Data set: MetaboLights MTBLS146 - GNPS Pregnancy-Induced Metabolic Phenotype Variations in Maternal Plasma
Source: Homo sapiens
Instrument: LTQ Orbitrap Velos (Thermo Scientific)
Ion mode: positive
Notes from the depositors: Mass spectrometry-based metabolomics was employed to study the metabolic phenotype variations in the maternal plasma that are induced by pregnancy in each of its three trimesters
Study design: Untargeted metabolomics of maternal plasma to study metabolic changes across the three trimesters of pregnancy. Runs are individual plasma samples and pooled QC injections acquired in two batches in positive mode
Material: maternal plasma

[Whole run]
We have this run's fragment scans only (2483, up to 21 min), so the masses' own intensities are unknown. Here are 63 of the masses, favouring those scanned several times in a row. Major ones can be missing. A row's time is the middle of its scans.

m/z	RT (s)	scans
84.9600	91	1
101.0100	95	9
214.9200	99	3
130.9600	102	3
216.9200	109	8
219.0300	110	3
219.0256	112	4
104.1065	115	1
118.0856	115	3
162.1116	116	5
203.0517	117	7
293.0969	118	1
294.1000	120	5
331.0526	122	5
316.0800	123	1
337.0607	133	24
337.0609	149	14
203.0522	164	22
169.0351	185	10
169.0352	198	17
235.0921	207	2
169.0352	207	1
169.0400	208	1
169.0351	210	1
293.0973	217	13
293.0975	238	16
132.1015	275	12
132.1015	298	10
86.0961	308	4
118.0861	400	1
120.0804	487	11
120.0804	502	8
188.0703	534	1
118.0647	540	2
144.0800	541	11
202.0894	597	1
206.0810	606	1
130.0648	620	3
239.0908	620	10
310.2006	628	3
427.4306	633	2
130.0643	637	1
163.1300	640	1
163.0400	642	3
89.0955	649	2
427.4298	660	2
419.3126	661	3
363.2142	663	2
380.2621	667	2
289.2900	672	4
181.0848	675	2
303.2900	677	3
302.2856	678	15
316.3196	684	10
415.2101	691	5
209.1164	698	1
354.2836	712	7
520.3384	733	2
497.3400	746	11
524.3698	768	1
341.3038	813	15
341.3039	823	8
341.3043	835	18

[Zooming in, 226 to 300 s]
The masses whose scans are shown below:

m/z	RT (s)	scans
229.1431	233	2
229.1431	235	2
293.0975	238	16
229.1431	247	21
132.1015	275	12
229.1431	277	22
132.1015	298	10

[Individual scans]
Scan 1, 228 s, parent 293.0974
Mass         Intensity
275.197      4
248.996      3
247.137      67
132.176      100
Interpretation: Tentative composition C10H17N2O8+. This ion alone may not settle the call. Much of the strong signal is not assigned to this ion.

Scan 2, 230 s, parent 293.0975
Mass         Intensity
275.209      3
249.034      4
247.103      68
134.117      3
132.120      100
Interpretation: Likely metal adduct ion. This scan alone may not settle the call.

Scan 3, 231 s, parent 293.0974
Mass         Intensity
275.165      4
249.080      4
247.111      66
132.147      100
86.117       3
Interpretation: Likely metal adduct ion. This scan alone may not settle the call.

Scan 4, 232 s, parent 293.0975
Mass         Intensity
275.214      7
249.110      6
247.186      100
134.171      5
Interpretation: Tentative composition C10H17N2O8+. This ion alone may not settle the call. Much of the strong signal is not assigned to this ion.

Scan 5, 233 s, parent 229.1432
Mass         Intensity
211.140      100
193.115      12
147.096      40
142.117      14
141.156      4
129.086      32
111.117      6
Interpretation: Tentative composition C12H21O4+. This scan alone may not settle the call. Much of the strong signal is not assigned to this ion.

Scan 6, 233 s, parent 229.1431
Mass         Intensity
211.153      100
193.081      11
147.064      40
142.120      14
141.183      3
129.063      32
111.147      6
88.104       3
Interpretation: Tentative composition C12H21O4+. This scan alone may not settle the call. Much of the strong signal is not assigned to this ion.

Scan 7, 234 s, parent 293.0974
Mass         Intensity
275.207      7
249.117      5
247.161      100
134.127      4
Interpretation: Tentative composition C10H17N2O8+. This ion alone may not settle the call. Much of the strong signal is not assigned to this ion.

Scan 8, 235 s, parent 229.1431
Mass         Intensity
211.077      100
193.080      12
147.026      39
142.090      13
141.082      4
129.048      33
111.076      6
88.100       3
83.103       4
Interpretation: Tentative composition C12H21O4+. This scan alone may not settle the call. Much of the strong signal is not assigned to this ion.

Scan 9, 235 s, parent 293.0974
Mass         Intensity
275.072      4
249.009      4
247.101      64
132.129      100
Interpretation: Tentative composition C10H17N2O8+. This ion alone may not settle the call. Much of the strong signal is not assigned to this ion.

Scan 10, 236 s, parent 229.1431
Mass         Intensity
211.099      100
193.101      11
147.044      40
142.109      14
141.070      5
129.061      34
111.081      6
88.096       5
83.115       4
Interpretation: Tentative composition C12H21O4+. This scan alone may not settle the call. Much of the strong signal is not assigned to this ion.

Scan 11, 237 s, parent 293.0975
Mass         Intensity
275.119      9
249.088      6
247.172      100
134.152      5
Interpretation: Tentative composition C10H17N2O8+. This ion alone may not settle the call. Much of the strong signal is not assigned to this ion.

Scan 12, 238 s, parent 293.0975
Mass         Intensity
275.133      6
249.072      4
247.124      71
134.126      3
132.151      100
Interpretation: Tentative composition C10H17N2O8+. This ion alone may not settle the call. Much of the strong signal is not assigned to this ion.

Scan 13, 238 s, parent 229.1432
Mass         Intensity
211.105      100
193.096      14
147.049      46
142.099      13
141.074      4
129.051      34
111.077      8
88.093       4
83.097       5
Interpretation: Tentative composition C12H21O4+. This scan alone may not settle the call. Much of the strong signal is not assigned to this ion.

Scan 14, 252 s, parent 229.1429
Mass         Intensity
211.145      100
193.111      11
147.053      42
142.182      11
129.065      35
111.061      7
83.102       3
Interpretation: Tentative composition C12H21O4+. This scan alone may not settle the call. Much of the strong signal is not assigned to this ion.

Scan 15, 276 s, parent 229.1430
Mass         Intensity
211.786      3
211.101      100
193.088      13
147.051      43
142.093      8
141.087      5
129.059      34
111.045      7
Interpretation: Tentative composition C12H21O4+. This scan alone may not settle the call. Much of the strong signal is not assigned to this ion.

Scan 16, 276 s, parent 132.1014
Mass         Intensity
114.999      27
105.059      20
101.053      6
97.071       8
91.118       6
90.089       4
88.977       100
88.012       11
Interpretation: The ion is C6H14NO2+. This scan alone may not settle the call. Much of the strong signal is not assigned to this ion.

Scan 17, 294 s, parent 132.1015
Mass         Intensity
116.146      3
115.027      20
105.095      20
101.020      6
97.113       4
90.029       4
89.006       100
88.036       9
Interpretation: Tentative composition C6H14NO2+. Much of the strong signal is not assigned to this ion.

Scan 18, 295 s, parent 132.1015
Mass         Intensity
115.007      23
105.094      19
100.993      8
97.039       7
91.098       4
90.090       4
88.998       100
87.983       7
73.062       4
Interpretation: Tentative composition C6H14NO2+. This scan alone may not settle the call. Much of the strong signal is not assigned to this ion.

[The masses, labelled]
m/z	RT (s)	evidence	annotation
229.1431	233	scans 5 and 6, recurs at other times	tentatively C12H21O4+ (the spectrum may be mixed) (perhaps background, or a peak's tail)
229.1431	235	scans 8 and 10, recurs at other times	tentatively C12H21O4+ (the spectrum may be mixed) (perhaps background, or a peak's tail)
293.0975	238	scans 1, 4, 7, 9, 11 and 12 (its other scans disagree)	tentatively C10H17N2O8+ (the spectrum may be mixed)
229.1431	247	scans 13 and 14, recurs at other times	tentatively C12H21O4+ (the spectrum may be mixed) (perhaps background, or a peak's tail)
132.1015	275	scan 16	probably C6H14NO2+ (the spectrum may be mixed)
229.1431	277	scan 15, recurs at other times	tentatively C12H21O4+ (the spectrum may be mixed) (perhaps background, or a peak's tail)
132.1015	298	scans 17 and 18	tentatively C6H14NO2+ (the spectrum may be mixed)